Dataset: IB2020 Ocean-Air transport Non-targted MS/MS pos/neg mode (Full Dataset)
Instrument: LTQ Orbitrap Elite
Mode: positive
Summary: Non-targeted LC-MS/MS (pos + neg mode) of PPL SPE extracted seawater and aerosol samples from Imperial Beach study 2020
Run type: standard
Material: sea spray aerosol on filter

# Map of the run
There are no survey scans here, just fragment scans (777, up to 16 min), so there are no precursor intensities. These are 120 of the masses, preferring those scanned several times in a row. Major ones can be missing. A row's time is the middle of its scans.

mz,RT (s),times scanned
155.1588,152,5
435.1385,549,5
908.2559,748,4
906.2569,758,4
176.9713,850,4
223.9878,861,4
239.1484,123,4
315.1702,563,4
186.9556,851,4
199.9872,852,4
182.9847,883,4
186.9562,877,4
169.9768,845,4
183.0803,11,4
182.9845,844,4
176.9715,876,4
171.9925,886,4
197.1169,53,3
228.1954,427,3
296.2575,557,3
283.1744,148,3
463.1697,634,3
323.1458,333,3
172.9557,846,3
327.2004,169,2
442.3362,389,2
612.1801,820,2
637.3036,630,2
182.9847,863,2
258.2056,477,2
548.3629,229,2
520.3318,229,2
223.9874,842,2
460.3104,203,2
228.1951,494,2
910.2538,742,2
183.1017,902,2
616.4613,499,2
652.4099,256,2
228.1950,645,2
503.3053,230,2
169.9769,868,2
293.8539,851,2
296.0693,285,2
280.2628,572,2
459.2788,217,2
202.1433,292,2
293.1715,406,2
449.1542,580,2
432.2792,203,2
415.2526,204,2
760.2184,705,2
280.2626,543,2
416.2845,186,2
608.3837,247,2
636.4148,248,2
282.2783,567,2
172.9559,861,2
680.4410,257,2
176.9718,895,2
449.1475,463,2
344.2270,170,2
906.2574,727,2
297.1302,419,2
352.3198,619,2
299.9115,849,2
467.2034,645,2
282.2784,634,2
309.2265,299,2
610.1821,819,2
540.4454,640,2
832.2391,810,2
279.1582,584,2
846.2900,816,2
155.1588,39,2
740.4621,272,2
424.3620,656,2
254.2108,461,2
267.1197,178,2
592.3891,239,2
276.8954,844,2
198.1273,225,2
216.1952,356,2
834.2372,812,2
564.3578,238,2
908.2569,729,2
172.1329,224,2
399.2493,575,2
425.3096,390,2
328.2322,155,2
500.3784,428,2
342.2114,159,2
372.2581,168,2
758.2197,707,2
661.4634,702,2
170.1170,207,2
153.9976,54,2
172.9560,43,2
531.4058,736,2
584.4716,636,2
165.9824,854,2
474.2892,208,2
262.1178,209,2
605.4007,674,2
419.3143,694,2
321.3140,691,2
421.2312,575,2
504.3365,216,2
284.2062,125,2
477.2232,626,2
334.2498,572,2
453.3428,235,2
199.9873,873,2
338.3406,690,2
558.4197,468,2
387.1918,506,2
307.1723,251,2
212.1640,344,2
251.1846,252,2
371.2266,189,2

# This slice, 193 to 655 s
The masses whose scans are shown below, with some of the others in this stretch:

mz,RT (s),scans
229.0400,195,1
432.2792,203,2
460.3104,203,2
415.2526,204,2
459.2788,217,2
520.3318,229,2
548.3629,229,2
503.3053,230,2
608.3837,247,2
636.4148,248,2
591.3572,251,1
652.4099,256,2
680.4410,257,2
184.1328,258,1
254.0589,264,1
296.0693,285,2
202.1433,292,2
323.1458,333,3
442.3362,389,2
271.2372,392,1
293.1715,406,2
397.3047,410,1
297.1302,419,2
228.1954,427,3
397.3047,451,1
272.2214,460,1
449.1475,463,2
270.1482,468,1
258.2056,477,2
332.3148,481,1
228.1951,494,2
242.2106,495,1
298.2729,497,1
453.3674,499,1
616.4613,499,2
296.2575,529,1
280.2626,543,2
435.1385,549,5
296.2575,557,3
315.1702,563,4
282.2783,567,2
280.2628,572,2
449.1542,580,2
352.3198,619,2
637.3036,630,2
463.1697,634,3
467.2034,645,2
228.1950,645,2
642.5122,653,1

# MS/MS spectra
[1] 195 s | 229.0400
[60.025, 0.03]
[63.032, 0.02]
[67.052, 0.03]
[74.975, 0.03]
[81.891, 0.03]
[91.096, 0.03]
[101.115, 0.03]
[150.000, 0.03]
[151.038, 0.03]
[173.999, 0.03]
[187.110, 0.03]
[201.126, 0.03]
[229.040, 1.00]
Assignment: Ion formula C10H10N2NaOS+; adduct and structure open. This ion alone may not settle the call.

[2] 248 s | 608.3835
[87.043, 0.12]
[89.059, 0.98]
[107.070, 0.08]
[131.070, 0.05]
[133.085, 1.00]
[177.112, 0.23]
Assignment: [M+NH4]+ of C26H54O14. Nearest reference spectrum HO-PEG13-OH, C(COCCOCCOCCOCCOCCO)OCCOCCOCCOCCOCCOCCOCCO; the fit is partial, so an isomer is as likely.
Annotated peaks: 87.043: C4H7O2+; 89.059: C4H9O2+; 133.085: C6H13O3+; 177.112: C8H17O4+

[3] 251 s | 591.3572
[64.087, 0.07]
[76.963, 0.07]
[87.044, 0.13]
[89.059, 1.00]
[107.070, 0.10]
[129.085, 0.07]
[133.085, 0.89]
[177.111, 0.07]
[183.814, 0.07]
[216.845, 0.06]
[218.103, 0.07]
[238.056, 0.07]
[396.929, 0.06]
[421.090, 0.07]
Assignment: Elutes with scan 2, and together they fit one molecule, C26H54O14, as [M+NH4]+ there and [M+H]+ here. That would make the ion C26H55O14+.
Annotated peaks: 87.044: C4H7O2+; 89.059: C4H9O2+; 107.070: C4H11O3+; 133.085: C6H13O3+; 177.111: C8H17O4+

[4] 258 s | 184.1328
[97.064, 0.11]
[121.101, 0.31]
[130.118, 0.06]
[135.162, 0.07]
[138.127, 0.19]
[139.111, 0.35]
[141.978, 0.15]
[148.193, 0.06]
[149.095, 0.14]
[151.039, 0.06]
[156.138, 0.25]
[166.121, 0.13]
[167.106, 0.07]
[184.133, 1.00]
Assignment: Ion formula C10H18NO2+; adduct and structure open.
Annotated peaks: 97.064: C6H9O+ loss of C4H9NO; 121.101: C9H13+ loss of CH5NO2; 138.127: C9H16N+ loss of CH2O2; 139.111: C9H15O+ loss of CH3NO; 149.095: C10H13O+ loss of H2O + NH3; 156.138: C9H18NO+ loss of CO; 166.121: C10H16NO+ loss of H2O; 167.106: C10H15O2+ loss of NH3; 184.133: precursor

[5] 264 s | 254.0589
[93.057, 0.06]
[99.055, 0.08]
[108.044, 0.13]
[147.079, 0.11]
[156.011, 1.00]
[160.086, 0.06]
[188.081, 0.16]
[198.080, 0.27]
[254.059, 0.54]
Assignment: Likely formula C10H11N3O3S ([M+H]+, ion C10H12N3O3S+). Likely class: Benzene and substituted derivatives.
Annotated peaks: 99.055: C4H7N2O+; 108.044: C6H6NO+; 147.079: C8H9N3+•; 156.011: C6H6NO2S+ loss of C4H6N2O; 160.086: C9H10N3+ loss of CH2O3S; 188.081: C10H10N3O+ loss of H2O2S; 254.059: precursor

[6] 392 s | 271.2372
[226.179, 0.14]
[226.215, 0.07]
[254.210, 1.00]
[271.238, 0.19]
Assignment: Likely formula C15H30N2O2 ([M+H]+, ion C15H31N2O2+).
Annotated peaks: 226.179: C13H24NO2+ loss of C2H7N; 226.215: C14H28NO+ loss of CH3NO; 254.210: C15H28NO2+ loss of NH3; 271.238: precursor

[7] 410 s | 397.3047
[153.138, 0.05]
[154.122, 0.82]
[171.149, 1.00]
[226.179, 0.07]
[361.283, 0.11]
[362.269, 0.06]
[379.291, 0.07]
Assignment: Likely formula C22H40N2O4 ([M+H]+, ion C22H41N2O4+). Likely class: Fatty Acyls.
Chance of each structure for C22H40N2O4 [M+H]+: NC(=O)CC1(CNC(=O)CCCCCCCCCCCC(=O)O)CCCCC1 (in silico) 11%; none of these 89%
Annotated peaks: 153.138: C9H17N2+; 154.122: C9H16NO+; 171.149: C9H19N2O+; 226.179: C13H24NO2+; 361.283: C22H37N2O2+ loss of 2 H2O; 362.269: C22H36NO3+ loss of H2O + NH3

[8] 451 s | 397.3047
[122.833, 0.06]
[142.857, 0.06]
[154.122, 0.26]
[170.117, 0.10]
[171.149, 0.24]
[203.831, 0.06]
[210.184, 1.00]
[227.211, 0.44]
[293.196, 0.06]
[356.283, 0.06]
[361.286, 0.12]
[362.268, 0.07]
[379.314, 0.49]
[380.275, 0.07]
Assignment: Ion formula C22H41N2O4+; adduct and structure open.
Annotated peaks: 154.122: C9H16NO+; 170.117: C9H16NO2+; 171.149: C9H19N2O+; 210.184: C13H24NO+; 227.211: C13H27N2O+; 362.268: C22H36NO3+ loss of H2O + NH3

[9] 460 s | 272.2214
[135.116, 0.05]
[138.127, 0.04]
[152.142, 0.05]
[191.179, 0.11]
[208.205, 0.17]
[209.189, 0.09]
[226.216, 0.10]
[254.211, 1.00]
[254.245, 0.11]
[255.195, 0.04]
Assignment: Likely formula C15H29NO3 ([M+H]+, ion C15H30NO3+).
Annotated peaks: 135.116: C10H15+; 138.127: C9H16N+; 152.142: C10H18N+; 191.179: C14H23+; 208.205: C14H26N+ loss of CH2O2 + H2O; 209.189: C14H25O+ loss of CH5NO2; 226.216: C14H28NO+ loss of CH2O2; 254.211: C15H28NO2+ loss of H2O; 255.195: C15H27O3+ loss of NH3

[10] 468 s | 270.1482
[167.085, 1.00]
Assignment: Ion formula probably C17H20NO2+.
Annotated peaks: 167.085: C13H11+

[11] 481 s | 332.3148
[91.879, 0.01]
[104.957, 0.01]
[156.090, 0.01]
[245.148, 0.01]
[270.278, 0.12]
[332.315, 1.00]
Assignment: Ion formula C19H42NO3+; adduct and structure open.
Annotated peaks: 270.278: C17H36NO+ loss of C2H6O2; 332.315: precursor

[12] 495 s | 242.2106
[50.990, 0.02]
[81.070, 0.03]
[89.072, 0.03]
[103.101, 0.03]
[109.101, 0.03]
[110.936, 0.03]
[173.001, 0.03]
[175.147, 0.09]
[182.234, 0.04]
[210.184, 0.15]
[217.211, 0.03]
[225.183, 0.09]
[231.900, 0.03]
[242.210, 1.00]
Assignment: Ion formula C14H28NO2+; adduct and structure open.
Chance of each structure: methyl (Z)-13-aminotridec-8-enoate, COC(=O)CCCCCCC=CCCCCN as [M+H]+ 14%; methyl (1R,2S)-2-aminocyclododecane-1-carboxylate, COC(=O)C1CCCCCCCCCCC1N as [M+H]+ 4%; COC1CCC2(C)C(C)C(C)CC3OC32C1 as [M+NH4]+ 3%; none of these 79%
Annotated peaks: 81.070: C6H9+; 109.101: C8H13+; 175.147: C13H19+; 210.184: C13H24NO+ loss of CH4O; 225.183: C14H25O2+ loss of NH3; 242.210: precursor

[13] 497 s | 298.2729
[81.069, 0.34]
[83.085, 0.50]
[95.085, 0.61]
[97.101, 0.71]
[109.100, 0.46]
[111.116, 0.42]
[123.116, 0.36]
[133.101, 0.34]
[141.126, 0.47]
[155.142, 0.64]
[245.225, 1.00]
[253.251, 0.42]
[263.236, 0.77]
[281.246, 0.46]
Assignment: Ion formula C18H36NO2+; adduct and structure open.
Annotated peaks: 81.069: C6H9+; 83.085: C6H11+; 95.085: C7H11+; 97.101: C7H13+; 109.100: C8H13+; 111.116: C8H15+; 123.116: C9H15+; 133.101: C10H13+; 141.126: C9H17O+; 155.142: C10H19O+; 245.225: C18H29+ loss of 2 H2O + NH3; 253.251: C17H33O+ loss of CH3NO; 263.236: C18H31O+ loss of H2O + NH3; 281.246: C18H33O2+ loss of NH3

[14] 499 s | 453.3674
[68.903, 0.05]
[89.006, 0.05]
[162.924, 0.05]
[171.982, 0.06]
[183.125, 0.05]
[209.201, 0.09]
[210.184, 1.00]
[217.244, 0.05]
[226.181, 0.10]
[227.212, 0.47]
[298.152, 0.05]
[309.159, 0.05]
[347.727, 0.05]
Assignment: Ion formula probably C26H49N2O4+.
Annotated peaks: 209.201: C13H25N2+; 210.184: C13H24NO+; 227.212: C13H27N2O+

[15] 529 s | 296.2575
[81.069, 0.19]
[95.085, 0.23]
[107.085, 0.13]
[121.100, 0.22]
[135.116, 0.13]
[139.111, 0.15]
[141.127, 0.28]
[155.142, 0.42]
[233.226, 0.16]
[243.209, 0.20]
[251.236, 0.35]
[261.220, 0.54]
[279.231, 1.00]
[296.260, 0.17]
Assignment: Ion formula C18H34NO2+; adduct and structure open.
Annotated peaks: 81.069: C6H9+; 95.085: C7H11+; 107.085: C8H11+; 121.100: C9H13+; 135.116: C10H15+; 139.111: C9H15O+; 141.127: C9H17O+; 155.142: C10H19O+; 233.226: C17H29+ loss of CH5NO2; 243.209: C18H27+ loss of 2 H2O + NH3; 251.236: C17H31O+ loss of CH3NO; 261.220: C18H29O+ loss of H2O + NH3; 279.231: C18H31O2+ loss of NH3; 296.260: precursor

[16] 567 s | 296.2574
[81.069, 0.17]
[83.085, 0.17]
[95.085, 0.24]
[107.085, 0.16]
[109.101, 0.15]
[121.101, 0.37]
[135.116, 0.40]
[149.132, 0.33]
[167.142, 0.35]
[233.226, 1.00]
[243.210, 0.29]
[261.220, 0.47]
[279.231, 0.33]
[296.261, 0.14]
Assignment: Ion formula C18H34NO2+; adduct and structure open.
Annotated peaks: 81.069: C6H9+; 83.085: C6H11+; 95.085: C7H11+; 107.085: C8H11+; 109.101: C8H13+; 121.101: C9H13+; 135.116: C10H15+; 149.132: C11H17+; 167.142: C11H19O+; 233.226: C17H29+ loss of CH5NO2; 243.210: C18H27+ loss of 2 H2O + NH3; 261.220: C18H29O+ loss of H2O + NH3; 279.231: C18H31O2+ loss of NH3

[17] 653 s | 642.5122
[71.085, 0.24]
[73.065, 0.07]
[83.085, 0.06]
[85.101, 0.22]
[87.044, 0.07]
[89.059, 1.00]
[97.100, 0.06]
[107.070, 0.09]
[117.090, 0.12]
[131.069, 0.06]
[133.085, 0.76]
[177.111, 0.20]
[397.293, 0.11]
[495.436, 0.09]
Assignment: Likely formula C33H68O10 ([M+NH4]+, ion C33H72NO10+). Likely class: Organooxygen compounds.
Annotated peaks: 71.085: C5H11+; 73.065: C4H9O+; 83.085: C6H11+; 85.101: C6H13+; 87.044: C4H7O2+; 89.059: C4H9O2+; 97.100: C7H13+; 107.070: C4H11O3+; 117.090: C6H13O2+; 131.069: C6H11O3+; 133.085: C6H13O3+; 177.111: C8H17O4+

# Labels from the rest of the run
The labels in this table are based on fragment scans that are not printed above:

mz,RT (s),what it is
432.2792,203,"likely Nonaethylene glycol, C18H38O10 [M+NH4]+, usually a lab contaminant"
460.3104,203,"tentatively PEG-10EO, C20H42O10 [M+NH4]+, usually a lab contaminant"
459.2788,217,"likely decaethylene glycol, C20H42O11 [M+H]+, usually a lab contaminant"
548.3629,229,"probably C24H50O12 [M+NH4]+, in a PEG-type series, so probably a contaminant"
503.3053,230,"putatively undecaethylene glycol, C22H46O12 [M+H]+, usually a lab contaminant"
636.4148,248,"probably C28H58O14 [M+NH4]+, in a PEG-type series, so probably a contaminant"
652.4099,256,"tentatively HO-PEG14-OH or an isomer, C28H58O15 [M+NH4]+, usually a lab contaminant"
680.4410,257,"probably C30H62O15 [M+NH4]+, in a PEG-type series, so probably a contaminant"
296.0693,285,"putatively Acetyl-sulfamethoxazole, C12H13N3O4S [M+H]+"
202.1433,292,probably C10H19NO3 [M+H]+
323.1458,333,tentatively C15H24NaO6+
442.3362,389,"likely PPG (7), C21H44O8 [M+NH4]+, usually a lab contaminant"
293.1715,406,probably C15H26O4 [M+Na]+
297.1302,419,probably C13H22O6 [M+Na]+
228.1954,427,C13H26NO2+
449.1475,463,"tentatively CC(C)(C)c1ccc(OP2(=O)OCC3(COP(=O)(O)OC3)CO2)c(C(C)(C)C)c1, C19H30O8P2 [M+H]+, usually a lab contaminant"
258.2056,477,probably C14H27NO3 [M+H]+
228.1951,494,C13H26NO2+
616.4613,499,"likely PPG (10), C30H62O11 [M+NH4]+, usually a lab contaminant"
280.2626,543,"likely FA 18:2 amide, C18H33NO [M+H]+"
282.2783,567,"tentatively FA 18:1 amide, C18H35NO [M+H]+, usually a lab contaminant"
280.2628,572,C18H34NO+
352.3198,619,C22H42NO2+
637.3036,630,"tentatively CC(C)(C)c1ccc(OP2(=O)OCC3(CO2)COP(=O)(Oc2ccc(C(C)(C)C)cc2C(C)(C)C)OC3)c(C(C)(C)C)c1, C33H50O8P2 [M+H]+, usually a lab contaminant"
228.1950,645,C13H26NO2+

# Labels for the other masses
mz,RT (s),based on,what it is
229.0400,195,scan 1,probably C10H10N2NaOS+
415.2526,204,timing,"probably [M+H]+ of the molecule that gives 432.2792 (likely Nonaethylene glycol), usually a lab contaminant"
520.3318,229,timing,"probably [M+NH4]+ of the molecule that gives 503.3053 (putatively undecaethylene glycol), usually a lab contaminant"
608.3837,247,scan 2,"tentatively HO-PEG13-OH or an isomer, C26H54O14 [M+NH4]+, usually a lab contaminant"
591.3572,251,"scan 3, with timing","probably [M+H]+ of the molecule that gives 608.3837 (tentatively HO-PEG13-OH or an isomer), usually a lab contaminant"
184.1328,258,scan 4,C10H18NO2+
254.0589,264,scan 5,probably C10H11N3O3S [M+H]+
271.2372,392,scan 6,probably C15H30N2O2 [M+H]+
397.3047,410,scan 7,probably C22H40N2O4 [M+H]+
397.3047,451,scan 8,C22H41N2O4+
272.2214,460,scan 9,probably C15H29NO3 [M+H]+
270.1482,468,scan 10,tentatively C17H20NO2+
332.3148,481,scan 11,C19H42NO3+
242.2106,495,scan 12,C14H28NO2+
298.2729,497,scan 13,C18H36NO2+
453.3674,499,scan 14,tentatively C26H49N2O4+
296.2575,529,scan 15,C18H34NO2+
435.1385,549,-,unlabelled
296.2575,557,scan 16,C18H34NO2+
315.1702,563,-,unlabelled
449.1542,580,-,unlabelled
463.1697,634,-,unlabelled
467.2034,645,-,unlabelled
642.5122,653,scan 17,probably C33H68O10 [M+NH4]+

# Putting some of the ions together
- At 203 s, 2 masses probably come from one molecule, likely Nonaethylene glycol (C18H38O10), usually a lab contaminant: 432.2792 [M+NH4]+ and 415.2526 [M+H]+.
- At 230 s, 2 masses probably come from one molecule, putatively undecaethylene glycol (C22H46O12), usually a lab contaminant: 503.3053 [M+H]+ and 520.3318 [M+NH4]+.
- At 247 s, 2 masses probably come from one molecule, tentatively HO-PEG13-OH or an isomer (C26H54O14), usually a lab contaminant: 608.3837 [M+NH4]+ and 591.3572 [M+H]+.